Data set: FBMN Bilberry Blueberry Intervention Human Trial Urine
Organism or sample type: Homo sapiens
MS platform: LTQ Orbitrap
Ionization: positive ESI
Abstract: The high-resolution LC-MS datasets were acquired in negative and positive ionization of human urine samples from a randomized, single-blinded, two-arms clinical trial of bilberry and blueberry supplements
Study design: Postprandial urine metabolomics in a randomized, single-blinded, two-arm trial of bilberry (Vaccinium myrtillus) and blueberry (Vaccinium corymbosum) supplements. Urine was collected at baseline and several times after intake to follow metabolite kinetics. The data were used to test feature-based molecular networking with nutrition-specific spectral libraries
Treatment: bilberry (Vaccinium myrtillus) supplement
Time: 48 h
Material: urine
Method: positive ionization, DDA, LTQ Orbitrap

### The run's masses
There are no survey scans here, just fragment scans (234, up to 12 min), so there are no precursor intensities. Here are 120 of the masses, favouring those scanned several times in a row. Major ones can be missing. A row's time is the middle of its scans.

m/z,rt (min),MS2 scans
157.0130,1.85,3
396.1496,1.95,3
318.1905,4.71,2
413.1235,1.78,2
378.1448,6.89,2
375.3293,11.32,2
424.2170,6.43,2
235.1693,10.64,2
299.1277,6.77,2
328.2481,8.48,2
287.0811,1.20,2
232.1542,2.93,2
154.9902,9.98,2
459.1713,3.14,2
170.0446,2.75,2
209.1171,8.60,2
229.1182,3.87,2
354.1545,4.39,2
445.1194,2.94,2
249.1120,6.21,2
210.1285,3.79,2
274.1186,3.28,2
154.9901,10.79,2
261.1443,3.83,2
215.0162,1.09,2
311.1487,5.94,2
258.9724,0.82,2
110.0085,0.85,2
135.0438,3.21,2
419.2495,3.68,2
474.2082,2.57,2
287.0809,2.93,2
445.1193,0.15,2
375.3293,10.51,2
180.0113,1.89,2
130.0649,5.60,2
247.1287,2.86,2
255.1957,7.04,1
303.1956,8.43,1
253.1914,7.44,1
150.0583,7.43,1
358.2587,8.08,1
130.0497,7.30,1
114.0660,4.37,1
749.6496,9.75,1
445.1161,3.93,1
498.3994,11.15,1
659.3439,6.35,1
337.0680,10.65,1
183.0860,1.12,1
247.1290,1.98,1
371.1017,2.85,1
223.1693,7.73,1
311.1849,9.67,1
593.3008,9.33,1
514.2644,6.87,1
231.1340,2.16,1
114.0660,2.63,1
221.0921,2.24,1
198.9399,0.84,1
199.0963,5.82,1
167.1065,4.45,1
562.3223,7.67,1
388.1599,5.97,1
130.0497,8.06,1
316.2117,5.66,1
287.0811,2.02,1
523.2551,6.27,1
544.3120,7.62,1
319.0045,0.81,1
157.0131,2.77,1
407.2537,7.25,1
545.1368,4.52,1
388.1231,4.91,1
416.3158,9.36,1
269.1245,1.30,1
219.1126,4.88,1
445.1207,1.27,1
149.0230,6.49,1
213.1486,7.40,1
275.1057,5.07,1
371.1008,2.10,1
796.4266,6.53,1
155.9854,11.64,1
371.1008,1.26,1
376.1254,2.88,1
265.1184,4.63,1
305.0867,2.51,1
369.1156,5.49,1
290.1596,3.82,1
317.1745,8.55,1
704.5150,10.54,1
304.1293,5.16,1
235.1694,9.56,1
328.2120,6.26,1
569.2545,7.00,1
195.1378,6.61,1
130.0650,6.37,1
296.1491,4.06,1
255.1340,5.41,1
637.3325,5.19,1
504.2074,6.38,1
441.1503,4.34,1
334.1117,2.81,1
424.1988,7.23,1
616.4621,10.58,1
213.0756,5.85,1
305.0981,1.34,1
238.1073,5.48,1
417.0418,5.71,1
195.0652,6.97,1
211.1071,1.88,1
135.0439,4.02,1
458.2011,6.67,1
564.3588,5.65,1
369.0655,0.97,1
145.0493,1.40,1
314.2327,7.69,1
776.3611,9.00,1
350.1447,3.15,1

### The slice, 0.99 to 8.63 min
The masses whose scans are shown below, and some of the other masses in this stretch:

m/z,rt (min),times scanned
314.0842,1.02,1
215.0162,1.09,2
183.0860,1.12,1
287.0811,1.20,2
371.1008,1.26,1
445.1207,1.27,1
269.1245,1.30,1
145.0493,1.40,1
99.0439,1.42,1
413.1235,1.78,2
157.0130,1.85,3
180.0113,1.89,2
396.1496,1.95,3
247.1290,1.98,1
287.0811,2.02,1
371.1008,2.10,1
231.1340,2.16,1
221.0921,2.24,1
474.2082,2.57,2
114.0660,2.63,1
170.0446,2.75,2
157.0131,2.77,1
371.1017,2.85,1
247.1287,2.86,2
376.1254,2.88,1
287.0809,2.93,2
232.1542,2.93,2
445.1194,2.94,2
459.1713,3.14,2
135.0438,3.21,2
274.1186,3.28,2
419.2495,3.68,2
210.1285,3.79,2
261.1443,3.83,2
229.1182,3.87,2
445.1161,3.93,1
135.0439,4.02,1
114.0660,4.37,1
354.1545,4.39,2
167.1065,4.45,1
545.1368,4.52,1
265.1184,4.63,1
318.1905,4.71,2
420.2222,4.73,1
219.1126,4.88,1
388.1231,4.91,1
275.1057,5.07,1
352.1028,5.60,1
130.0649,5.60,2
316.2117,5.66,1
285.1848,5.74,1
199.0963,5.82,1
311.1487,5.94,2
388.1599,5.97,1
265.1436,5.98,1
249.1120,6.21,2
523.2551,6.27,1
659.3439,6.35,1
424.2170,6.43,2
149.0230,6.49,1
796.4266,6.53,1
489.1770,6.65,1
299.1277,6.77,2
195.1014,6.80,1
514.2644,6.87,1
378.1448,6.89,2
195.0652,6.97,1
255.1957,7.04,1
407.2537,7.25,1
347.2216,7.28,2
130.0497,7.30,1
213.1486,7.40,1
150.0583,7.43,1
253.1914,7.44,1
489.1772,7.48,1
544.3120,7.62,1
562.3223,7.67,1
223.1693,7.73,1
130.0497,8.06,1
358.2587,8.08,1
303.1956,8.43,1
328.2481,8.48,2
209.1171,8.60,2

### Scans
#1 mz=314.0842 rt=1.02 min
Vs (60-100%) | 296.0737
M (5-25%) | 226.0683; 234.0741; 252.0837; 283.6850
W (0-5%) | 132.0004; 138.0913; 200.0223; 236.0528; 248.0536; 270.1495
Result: Likely formula C11H17NO8 ([M+Na]+, ion C11H17NNaO8+).
Structure candidates for C11H17NO8 [M+Na]+, most likely first:
- 5-N-Acetyl-2-deoxy-2,3-didehydro-neuraminic acid, CC(=O)NC1C(O)C=C(C(=O)O)OC1C(O)C(O)CO, p=44%
- CC(=O)NC1C2CC(O)(OC1C(O)C(O)CO)C(=O)O2, p=7%
- CC(=O)NC(C1C=C(O)C(=O)O1)C(O)C(O)C(O)CO, p=6%
- CC(=O)NC1C(O)CC2(OC2=O)OC1C(O)C(O)CO, p=5%
- other, p=38%
Peaks:
- 138.0913: C8H12NO+
- 226.0683: C8H13NNaO5+ (loss of C3H4O3)
- 252.0837: C10H15NNaO5+ (loss of CH2O3)
- 296.0737: C11H15NNaO7+ (loss of H2O)

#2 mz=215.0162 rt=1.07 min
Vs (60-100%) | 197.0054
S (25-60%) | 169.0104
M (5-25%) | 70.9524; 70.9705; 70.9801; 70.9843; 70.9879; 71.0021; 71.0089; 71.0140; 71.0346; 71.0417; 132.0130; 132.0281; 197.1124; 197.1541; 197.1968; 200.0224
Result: Likely formula C6H8O7 ([M+Na]+, ion C6H8NaO7+).
Structure candidates for C6H8O7 [M+Na]+, most likely first:
- Citric acid, O=C(O)CC(O)(CC(=O)O)C(=O)O, p=35%
- Isocitric acid, O=C(O)CC(C(=O)O)C(O)C(=O)O, p=9%
- other, p=56%
Peaks:
- 169.0104: C5H6NaO5+ (loss of CH2O2)
- 197.0054: C6H6NaO6+ (loss of H2O)

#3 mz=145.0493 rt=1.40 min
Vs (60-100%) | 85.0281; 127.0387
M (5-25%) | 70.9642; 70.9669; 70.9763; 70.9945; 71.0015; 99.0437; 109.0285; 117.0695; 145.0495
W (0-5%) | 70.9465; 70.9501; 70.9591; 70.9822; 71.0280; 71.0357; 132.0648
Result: The ion is C6H9O4+.
Peaks:
- 85.0281: C4H5O2+ (loss of C2H4O2)
- 99.0437: C5H7O2+ (loss of CH2O2)
- 109.0285: C6H5O2+ (loss of 2 H2O)
- 127.0387: C6H7O3+ (loss of H2O)
- 145.0495: C6H9O4+ precursor

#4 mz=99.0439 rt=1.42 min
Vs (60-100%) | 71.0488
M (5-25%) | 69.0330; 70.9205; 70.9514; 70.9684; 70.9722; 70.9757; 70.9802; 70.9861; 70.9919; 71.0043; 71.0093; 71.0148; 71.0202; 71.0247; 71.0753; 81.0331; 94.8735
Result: The ion is C5H7O2+. Some main peaks are unassigned, so the spectrum may be mixed.

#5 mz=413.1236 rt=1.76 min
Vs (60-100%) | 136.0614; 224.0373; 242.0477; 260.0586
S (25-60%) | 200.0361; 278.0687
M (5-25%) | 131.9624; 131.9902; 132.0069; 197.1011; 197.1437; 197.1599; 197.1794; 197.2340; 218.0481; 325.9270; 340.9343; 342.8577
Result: Likely formula C15H20N6O6S ([M+H]+, ion C15H21N6O6S+). Class: 5'-deoxyribonucleosides.
Structure candidates for C15H20N6O6S [M+H]+, most likely first:
- CC(=O)NC(CSCC1OC(n2cnc3c(N)ncnc32)C(O)C1O)C(=O)O (in silico), p=19%
- other, p=81%
Peaks:
- 136.0614: C5H6N5+
- 197.1011: C7H17O6+
- 224.0373: C10H10NO3S+
- 242.0477: C10H12NO4S+
- 278.0687: C10H16NO6S+

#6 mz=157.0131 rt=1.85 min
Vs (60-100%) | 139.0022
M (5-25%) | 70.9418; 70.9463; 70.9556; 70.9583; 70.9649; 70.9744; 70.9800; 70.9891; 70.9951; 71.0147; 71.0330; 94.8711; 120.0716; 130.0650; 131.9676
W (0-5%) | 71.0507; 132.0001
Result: Likely formula C6H4O5 ([M+H]+, ion C6H5O5+).

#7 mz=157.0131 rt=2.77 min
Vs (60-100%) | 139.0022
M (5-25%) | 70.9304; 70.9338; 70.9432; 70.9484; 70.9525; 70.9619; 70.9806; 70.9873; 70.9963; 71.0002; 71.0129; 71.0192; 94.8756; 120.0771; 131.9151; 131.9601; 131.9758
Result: The ion is C6H5O5+. Some main peaks are unassigned, so the spectrum may be mixed.

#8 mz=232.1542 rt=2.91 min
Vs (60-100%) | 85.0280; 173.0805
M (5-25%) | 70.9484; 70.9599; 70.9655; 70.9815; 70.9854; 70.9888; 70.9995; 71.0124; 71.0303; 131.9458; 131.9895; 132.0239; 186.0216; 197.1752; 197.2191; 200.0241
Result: The ion is C11H22NO4+.
Peaks:
- 71.0124: C3H3O2+
- 85.0280: C4H5O2+
- 173.0805: C8H13O4+ (loss of C3H9N)

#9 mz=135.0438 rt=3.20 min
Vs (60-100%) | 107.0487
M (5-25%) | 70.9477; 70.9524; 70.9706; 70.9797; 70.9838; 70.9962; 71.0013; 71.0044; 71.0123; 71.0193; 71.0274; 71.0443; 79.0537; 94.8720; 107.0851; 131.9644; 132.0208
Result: The ion is C8H7O2+.
Peaks:
- 71.0123: C3H3O2+ (loss of C5H4)
- 79.0537: C6H7+ (loss of C2O2)
- 107.0487: C7H7O+ (loss of CO)

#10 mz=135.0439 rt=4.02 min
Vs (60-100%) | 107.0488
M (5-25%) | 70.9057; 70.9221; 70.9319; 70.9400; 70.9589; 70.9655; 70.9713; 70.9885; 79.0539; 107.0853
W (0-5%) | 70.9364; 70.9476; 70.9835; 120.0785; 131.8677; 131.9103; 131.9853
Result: The ion is C8H7O2+.
Peaks:
- 79.0539: C6H7+ (loss of C2O2)
- 107.0488: C7H7O+ (loss of CO)

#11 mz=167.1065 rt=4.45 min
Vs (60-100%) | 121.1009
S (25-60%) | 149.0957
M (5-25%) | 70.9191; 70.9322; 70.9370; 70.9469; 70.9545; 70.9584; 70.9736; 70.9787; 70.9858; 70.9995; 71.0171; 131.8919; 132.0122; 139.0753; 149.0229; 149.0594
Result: The ion is C10H15O2+. Some main peaks are unassigned, so the spectrum may be mixed.

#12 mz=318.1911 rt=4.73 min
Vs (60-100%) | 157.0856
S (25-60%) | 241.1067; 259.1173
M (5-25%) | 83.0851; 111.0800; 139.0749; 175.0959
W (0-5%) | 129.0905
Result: The ion is C15H28NO6+. Class: Fatty Acyls.
Peaks:
- 83.0851: C6H11+
- 111.0800: C7H11O+
- 139.0749: C8H11O2+
- 157.0856: C8H13O3+
- 175.0959: C8H15O4+
- 241.1067: C12H17O5+
- 259.1173: C12H19O6+ (loss of C3H9N)

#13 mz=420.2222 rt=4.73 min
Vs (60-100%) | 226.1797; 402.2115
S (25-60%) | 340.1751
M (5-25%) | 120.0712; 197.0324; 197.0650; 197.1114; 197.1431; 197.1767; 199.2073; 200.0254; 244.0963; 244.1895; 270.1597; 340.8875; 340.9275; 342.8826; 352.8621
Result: Losses from the precursor: H2O to 402.2115, C6H8O6 to 244.1895. Formula: undetermined. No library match.

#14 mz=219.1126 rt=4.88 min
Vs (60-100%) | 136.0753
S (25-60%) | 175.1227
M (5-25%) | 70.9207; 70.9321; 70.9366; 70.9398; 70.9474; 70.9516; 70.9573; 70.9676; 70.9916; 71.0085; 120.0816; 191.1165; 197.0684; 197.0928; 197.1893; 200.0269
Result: Likely formula C12H14N2O2 ([M+H]+, ion C12H15N2O2+).
Peaks:
- 136.0753: C8H10NO+ (loss of C4H5NO)
- 175.1227: C11H15N2+ (loss of CO2)
- 191.1165: C11H15N2O+ (loss of CO)

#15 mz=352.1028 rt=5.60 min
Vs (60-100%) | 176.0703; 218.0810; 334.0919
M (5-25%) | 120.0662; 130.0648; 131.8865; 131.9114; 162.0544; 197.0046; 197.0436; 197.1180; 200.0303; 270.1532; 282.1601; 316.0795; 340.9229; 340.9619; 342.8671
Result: Likely formula C16H17NO8 ([M+H]+, ion C16H18NO8+).
Structure candidates for C16H17NO8 [M+H]+, most likely first:
- O=C(O)Cc1cn(C2OC(C(=O)O)C(O)C(O)C2O)c2ccccc12 (in silico), p=17%
- other, p=83%
Peaks:
- 130.0648: C9H8N+
- 162.0544: C9H8NO2+
- 176.0703: C10H10NO2+
- 197.0436: C9H9O5+
- 218.0810: C12H12NO3+
- 334.0919: C16H16NO7+ (loss of H2O)

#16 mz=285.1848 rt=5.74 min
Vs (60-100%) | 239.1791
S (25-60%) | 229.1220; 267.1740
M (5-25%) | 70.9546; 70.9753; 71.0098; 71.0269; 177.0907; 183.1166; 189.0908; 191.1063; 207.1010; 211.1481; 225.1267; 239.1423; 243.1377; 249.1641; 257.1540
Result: The ion is C19H25O2+.
Peaks:
- 177.0907: C11H13O2+
- 183.1166: C14H15+
- 189.0908: C12H13O2+ (loss of C7H12)
- 191.1063: C12H15O2+ (loss of C7H10)
- 211.1481: C16H19+ (loss of C3H6O2)
- 225.1267: C16H17O+ (loss of C3H8O)
- 229.1220: C15H17O2+ (loss of C4H8)
- 239.1423: C17H19O+ (loss of C2H6O)
- 239.1791: C18H23+ (loss of CH2O2)
- 243.1377: C16H19O2+ (loss of C3H6)
- 249.1641: C19H21+ (loss of 2 H2O)
- 257.1540: C17H21O2+ (loss of C2H4)
- 267.1740: C19H23O+ (loss of H2O)

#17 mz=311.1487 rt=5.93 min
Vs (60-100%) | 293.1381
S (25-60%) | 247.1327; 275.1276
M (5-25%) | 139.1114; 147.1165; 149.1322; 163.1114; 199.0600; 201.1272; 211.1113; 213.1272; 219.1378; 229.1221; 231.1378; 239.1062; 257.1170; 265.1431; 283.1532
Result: Likely formula C16H22O6 ([M+H]+, ion C16H23O6+).
Structure candidates for C16H22O6 [M+H]+, most likely first:
- CC12CCC(C)(O1)C1C2C2(C)OC1(C)C(C(=O)O)C2C(=O)O, p=17%
- other, p=83%
Peaks:
- 139.1114: C9H15O+
- 147.1165: C11H15+
- 149.1322: C11H17+
- 163.1114: C11H15O+
- 199.0600: C9H11O5+
- 201.1272: C14H17O+
- 211.1113: C15H15O+
- 213.1272: C15H17O+
- 219.1378: C14H19O2+ (loss of C2H4O4)
- 229.1221: C15H17O2+
- 231.1378: C15H19O2+ (loss of CH4O4)
- 239.1062: C16H15O2+
- 247.1327: C15H19O3+ (loss of CH2O2 + H2O)
- 257.1170: C16H17O3+ (loss of 3 H2O)
- 265.1431: C15H21O4+ (loss of CH2O2)
- 275.1276: C16H19O4+ (loss of 2 H2O)
- 283.1532: C15H23O5+ (loss of CO)
- 293.1381: C16H21O5+ (loss of H2O)

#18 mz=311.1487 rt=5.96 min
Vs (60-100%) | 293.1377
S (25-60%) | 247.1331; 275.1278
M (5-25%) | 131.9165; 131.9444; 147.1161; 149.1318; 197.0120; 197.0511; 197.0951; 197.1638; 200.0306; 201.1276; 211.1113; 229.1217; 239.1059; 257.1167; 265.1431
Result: Likely formula C16H22O6 ([M+H]+, ion C16H23O6+).
Structure candidates for C16H22O6 [M+H]+, most likely first:
- CC12CCC(C)(O1)C1C2C2(C)OC1(C)C(C(=O)O)C2C(=O)O, p=30%
- other, p=70%
Peaks:
- 147.1161: C11H15+
- 149.1318: C11H17+
- 197.0951: C14H13O+
- 201.1276: C14H17O+
- 211.1113: C15H15O+
- 229.1217: C15H17O2+
- 239.1059: C16H15O2+
- 247.1331: C15H19O3+ (loss of CH2O2 + H2O)
- 257.1167: C16H17O3+ (loss of 3 H2O)
- 265.1431: C15H21O4+ (loss of CH2O2)
- 275.1278: C16H19O4+ (loss of 2 H2O)
- 293.1377: C16H21O5+ (loss of H2O)

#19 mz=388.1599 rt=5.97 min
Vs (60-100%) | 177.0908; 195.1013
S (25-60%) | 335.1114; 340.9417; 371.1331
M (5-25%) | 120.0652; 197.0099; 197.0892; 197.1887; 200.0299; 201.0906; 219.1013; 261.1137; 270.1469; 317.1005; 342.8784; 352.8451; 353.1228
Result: Likely formula C17H22O9 ([M+NH4]+, ion C17H26NO9+).
Peaks:
- 177.0908: C11H13O2+
- 195.1013: C11H15O3+
- 201.0906: C13H13O2+
- 219.1013: C13H15O3+
- 317.1005: C17H17O6+
- 335.1114: C17H19O7+ (loss of 2 H2O + NH3)
- 353.1228: C17H21O8+ (loss of H2O + NH3)
- 371.1331: C17H23O9+ (loss of NH3)

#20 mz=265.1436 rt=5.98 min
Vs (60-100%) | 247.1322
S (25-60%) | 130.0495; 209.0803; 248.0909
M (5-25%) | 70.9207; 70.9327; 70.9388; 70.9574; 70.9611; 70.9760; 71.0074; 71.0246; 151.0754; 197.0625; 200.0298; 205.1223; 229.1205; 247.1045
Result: Likely formula C15H20O4 ([M+H]+, ion C15H21O4+).
Peaks:
- 151.0754: C9H11O2+
- 205.1223: C13H17O2+ (loss of C2H4O2)
- 209.0803: C11H13O4+ (loss of C4H8)
- 247.1322: C15H19O3+ (loss of H2O)

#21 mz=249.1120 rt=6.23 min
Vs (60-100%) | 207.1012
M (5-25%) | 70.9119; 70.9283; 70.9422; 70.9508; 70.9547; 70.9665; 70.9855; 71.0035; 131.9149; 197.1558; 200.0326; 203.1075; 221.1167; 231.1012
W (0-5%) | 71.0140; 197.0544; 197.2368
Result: The ion is C14H17O4+. Another ion of the same compound would help confirm this.
Peaks:
- 207.1012: C12H15O3+ (loss of C2H2O)
- 221.1167: C13H17O3+ (loss of CO)
- 231.1012: C14H15O3+ (loss of H2O)

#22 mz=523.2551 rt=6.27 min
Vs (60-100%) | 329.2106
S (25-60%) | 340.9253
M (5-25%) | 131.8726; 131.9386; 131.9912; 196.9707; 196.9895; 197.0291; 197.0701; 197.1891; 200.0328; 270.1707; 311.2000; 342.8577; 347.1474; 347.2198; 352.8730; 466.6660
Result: Likely formula C27H38O10 ([M+H]+, ion C27H39O10+). A better scan would help confirm this.
Peaks:
- 197.0291: C5H9O8+
- 197.1891: C13H25O+
- 311.2000: C21H27O2+
- 329.2106: C21H29O3+
- 347.1474: C19H23O6+
- 347.2198: C21H31O4+

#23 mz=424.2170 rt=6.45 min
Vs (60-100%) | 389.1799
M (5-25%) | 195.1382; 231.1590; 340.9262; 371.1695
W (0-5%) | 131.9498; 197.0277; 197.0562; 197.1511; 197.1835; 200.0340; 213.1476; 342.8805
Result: Likely formula C18H30O10 ([M+NH4]+, ion C18H34NO10+).
Peaks:
- 195.1382: C12H19O2+
- 231.1590: C12H23O4+
- 371.1695: C18H27O8+ (loss of 2 H2O + NH3)
- 389.1799: C18H29O9+ (loss of H2O + NH3)

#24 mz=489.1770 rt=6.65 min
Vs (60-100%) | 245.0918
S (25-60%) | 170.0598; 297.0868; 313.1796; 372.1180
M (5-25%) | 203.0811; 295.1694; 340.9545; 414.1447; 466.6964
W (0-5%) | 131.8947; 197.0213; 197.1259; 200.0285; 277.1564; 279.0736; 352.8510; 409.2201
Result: The ion is C26H25N4O6+. Class: Carboxylic acids and derivatives.
Peaks:
- 170.0598: C11H8NO+
- 203.0811: C11H11N2O2+
- 245.0918: C13H13N2O3+
- 297.0868: C16H13N2O4+
- 372.1180: C18H18N3O6+
- 414.1447: C24H20N3O4+ (loss of C2H5NO2)

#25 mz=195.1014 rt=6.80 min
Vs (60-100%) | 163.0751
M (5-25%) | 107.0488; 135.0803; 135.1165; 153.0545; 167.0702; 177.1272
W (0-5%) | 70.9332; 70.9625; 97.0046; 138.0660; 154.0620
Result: The ion is C11H15O3+. Class: Phenols.
Peaks:
- 107.0488: C7H7O+ (loss of C4H8O2)
- 135.0803: C9H11O+ (loss of C2H4O2)
- 153.0545: C8H9O3+ (loss of C3H6)
- 163.0751: C10H11O2+ (loss of CH4O)
- 167.0702: C9H11O3+ (loss of C2H4)

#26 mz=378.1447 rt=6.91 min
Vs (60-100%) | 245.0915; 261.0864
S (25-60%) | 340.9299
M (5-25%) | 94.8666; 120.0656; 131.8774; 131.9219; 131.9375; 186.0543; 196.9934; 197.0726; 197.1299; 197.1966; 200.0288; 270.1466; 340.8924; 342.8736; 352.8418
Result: Tentative composition C21H20N3O4+.

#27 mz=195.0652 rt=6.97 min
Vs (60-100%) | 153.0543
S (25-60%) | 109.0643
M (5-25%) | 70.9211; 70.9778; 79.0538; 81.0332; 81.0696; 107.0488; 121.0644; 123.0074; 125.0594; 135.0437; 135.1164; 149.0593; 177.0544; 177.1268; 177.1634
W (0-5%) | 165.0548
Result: Likely formula C10H10O4 ([M+H]+, ion C10H11O4+).
Structure candidates for C10H10O4 [M+H]+, most likely first:
- Piperonyl acetate, CC(=O)OCc1ccc2c(c1)OCO2, p=12%
- other, p=88%
Peaks:
- 79.0538: C6H7+
- 81.0332: C5H5O+
- 81.0696: C6H9+
- 107.0488: C7H7O+ (loss of C3H4O3)
- 109.0643: C7H9O+ (loss of C3H2O3)
- 121.0644: C8H9O+ (loss of C2H2O3)
- 125.0594: C7H9O2+ (loss of C3H2O2)
- 135.0437: C8H7O2+ (loss of C2H4O2)
- 149.0593: C9H9O2+ (loss of CH2O2)
- 153.0543: C8H9O3+ (loss of C2H2O)
- 165.0548: C9H9O3+ (loss of CH2O)
- 177.0544: C10H9O3+ (loss of H2O)

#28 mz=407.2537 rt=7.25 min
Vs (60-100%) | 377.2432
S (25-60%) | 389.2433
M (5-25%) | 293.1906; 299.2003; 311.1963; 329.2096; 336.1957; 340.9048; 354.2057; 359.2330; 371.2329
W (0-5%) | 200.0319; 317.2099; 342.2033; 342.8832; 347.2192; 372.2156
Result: Likely formula C22H34N2O5 ([M+H]+, ion C22H35N2O5+).
Peaks:
- 299.2003: C20H27O2+
- 311.1963: C16H27N2O4+ (loss of C6H8O)
- 317.2099: C20H29O3+ (loss of C2H6N2O2)
- 329.2096: C21H29O3+ (loss of CH6N2O2)
- 336.1957: C22H26NO2+
- 354.2057: C22H28NO3+ (loss of 2 H2O + NH3)
- 359.2330: C21H31N2O3+ (loss of CH4O2)
- 371.2329: C22H31N2O3+ (loss of 2 H2O)
- 377.2432: C21H33N2O4+ (loss of CH2O)
- 389.2433: C22H33N2O4+ (loss of H2O)

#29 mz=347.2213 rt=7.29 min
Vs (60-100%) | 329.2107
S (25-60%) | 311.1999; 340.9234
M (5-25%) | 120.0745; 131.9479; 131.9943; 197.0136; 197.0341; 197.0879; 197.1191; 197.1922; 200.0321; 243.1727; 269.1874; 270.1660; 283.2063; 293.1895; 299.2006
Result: The ion is C21H31O4+.
Peaks:
- 293.1895: C21H25O+ (loss of 3 H2O)
- 299.2006: C20H27O2+ (loss of CH4O2)
- 311.1999: C21H27O2+ (loss of 2 H2O)
- 329.2107: C21H29O3+ (loss of H2O)

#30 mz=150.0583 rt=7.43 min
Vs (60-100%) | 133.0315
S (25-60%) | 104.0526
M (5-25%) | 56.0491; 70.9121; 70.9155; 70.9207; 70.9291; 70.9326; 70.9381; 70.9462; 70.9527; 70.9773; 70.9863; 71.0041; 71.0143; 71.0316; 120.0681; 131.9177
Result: Tentatively Methionine, CSCCC(N)C(=O)O (C5H11NO2S, [M+H]+).
Structure candidates for C5H11NO2S [M+H]+, most likely first:
- Methionine, CSCCC(N)C(=O)O, p=56%
- other, p=44%
Peaks:
- 56.0491: C3H6N+ (loss of C2H6O2S)
- 104.0526: C4H10NS+ (loss of CH2O2)
- 133.0315: C5H9O2S+ (loss of NH3)

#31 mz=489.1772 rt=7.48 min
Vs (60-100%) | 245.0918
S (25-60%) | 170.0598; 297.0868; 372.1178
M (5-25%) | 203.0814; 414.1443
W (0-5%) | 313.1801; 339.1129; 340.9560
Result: The ion is C26H25N4O6+. Class: Carboxylic acids and derivatives.
Peaks:
- 170.0598: C11H8NO+
- 203.0814: C11H11N2O2+
- 245.0918: C13H13N2O3+
- 297.0868: C16H13N2O4+
- 372.1178: C18H18N3O6+
- 414.1443: C24H20N3O4+ (loss of C2H5NO2)

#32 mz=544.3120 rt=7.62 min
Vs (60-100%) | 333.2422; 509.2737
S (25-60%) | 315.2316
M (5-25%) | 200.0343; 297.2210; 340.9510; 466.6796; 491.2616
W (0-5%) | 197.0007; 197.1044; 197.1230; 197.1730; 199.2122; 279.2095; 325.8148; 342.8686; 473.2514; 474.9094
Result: Likely formula C27H42O10 ([M+NH4]+, ion C27H46NO10+). Class: Steroids and steroid derivatives.
Peaks:
- 279.2095: C21H27+
- 297.2210: C21H29O+
- 315.2316: C21H31O2+
- 333.2422: C21H33O3+
- 491.2616: C27H39O8+ (loss of 2 H2O + NH3)
- 509.2737: C27H41O9+ (loss of H2O + NH3)

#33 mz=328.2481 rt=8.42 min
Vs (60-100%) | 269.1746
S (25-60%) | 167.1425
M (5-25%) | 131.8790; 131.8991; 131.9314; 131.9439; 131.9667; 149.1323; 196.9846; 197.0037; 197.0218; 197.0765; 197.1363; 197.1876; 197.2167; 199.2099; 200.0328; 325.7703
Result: The ion is C18H34NO4+.
Peaks:
- 149.1323: C11H17+
- 167.1425: C11H19O+
- 269.1746: C15H25O4+ (loss of C3H9N)

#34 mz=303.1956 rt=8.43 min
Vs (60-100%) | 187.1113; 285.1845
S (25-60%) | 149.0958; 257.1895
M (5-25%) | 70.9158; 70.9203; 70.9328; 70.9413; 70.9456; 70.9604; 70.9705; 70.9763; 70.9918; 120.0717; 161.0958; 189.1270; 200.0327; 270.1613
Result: The ion is C19H27O3+.
Structure candidates for C19H26O3 [M+H]+, most likely first:
- formestane, CC12CCC3C(CCC4=C(O)C(=O)CCC43C)C1CCC2=O, p=24%
- 9alpha-hydroxy-androst-4-ene-3,17-dione, CC12CCC3(O)C(CCC4=CC(=O)CCC43C)C1CCC2=O, p=11%
- 7alpha-Hydroxyandrost-4-ene-3,17-dione, CC12CCC3C(C(O)CC4=CC(=O)CCC43C)C1CCC2=O, p=5%
- other, p=60%
Peaks:
- 149.0958: C10H13O+
- 161.0958: C11H13O+
- 187.1113: C13H15O+
- 189.1270: C13H17O+
- 257.1895: C18H25O+ (loss of CH2O2)
- 270.1613: C18H22O2+•
- 285.1845: C19H25O2+ (loss of H2O)

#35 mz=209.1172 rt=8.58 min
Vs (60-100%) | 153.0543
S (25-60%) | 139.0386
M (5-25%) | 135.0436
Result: The ion is C12H17O3+.
Peaks:
- 135.0436: C8H7O2+ (loss of C4H10O)
- 139.0386: C7H7O3+ (loss of C5H10)
- 153.0543: C8H9O3+ (loss of C4H8)

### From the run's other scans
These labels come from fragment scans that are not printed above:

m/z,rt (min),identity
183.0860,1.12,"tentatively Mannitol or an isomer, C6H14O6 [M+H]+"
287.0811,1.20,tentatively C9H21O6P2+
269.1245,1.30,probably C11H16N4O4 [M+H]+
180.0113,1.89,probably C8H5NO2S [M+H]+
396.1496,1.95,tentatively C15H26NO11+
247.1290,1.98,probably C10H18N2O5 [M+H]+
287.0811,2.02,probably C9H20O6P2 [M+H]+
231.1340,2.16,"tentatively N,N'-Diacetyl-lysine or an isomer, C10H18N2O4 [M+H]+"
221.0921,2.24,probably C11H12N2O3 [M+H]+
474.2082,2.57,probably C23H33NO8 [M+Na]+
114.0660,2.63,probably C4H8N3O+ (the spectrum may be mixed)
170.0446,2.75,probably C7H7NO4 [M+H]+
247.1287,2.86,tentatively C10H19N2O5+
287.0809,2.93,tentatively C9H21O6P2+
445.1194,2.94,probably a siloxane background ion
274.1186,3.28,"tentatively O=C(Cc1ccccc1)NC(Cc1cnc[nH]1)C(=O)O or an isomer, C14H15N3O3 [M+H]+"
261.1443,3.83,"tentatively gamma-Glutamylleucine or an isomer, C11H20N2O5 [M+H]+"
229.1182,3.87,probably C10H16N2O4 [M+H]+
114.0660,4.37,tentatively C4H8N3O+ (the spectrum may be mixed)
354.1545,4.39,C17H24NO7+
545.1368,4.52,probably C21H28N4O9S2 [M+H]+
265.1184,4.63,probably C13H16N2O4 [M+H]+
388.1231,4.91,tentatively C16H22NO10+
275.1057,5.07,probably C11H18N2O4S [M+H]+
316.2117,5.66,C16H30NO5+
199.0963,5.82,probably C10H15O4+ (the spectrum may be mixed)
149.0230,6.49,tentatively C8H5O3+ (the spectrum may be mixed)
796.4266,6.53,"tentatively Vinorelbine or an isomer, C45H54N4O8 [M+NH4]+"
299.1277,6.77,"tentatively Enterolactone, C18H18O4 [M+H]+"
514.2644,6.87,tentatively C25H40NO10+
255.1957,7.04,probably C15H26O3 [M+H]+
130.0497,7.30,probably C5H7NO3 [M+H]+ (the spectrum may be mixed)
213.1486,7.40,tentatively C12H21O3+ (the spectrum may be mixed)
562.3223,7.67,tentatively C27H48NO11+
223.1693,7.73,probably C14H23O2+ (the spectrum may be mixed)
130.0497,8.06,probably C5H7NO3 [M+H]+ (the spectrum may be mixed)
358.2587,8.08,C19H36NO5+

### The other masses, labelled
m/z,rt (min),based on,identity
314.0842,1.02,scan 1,probably C11H17NO8 [M+Na]+
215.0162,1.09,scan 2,probably C6H8O7 [M+Na]+
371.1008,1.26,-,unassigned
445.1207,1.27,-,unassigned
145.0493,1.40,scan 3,C6H9O4+
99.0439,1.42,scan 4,probably C5H7O2+ (the spectrum may be mixed)
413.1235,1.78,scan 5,probably C15H20N6O6S [M+H]+
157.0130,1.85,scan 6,probably C6H4O5 [M+H]+
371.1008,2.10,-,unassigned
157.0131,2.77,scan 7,probably C6H5O5+ (the spectrum may be mixed)
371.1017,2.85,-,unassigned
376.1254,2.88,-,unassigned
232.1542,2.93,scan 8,C11H22NO4+
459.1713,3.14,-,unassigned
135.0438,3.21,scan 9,C8H7O2+
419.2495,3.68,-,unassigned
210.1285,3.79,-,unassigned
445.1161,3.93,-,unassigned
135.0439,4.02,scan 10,C8H7O2+
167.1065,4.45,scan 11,probably C10H15O2+ (the spectrum may be mixed)
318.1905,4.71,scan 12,C15H28NO6+
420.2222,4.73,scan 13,unassigned
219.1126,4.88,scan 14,probably C12H14N2O2 [M+H]+
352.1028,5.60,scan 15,probably C16H17NO8 [M+H]+
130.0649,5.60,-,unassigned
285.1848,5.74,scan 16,C19H25O2+
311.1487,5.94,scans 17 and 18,probably C16H22O6 [M+H]+
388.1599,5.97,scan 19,probably C17H22O9 [M+NH4]+
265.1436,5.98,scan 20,probably C15H20O4 [M+H]+
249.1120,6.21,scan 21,probably C14H17O4+
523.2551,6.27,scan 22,probably C27H38O10 [M+H]+
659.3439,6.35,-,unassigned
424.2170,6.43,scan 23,probably C18H30O10 [M+NH4]+
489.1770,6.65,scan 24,C26H25N4O6+
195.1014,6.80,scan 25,C11H15O3+
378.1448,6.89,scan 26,tentatively C21H20N3O4+
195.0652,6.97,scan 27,probably C10H10O4 [M+H]+
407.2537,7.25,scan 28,probably C22H34N2O5 [M+H]+
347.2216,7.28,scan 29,C21H31O4+
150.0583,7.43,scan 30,"tentatively Methionine, C5H11NO2S [M+H]+"
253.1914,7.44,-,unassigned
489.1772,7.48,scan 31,C26H25N4O6+
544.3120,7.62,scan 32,probably C27H42O10 [M+NH4]+
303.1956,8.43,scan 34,C19H27O3+
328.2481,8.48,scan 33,C18H34NO4+
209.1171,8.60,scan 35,C12H17O3+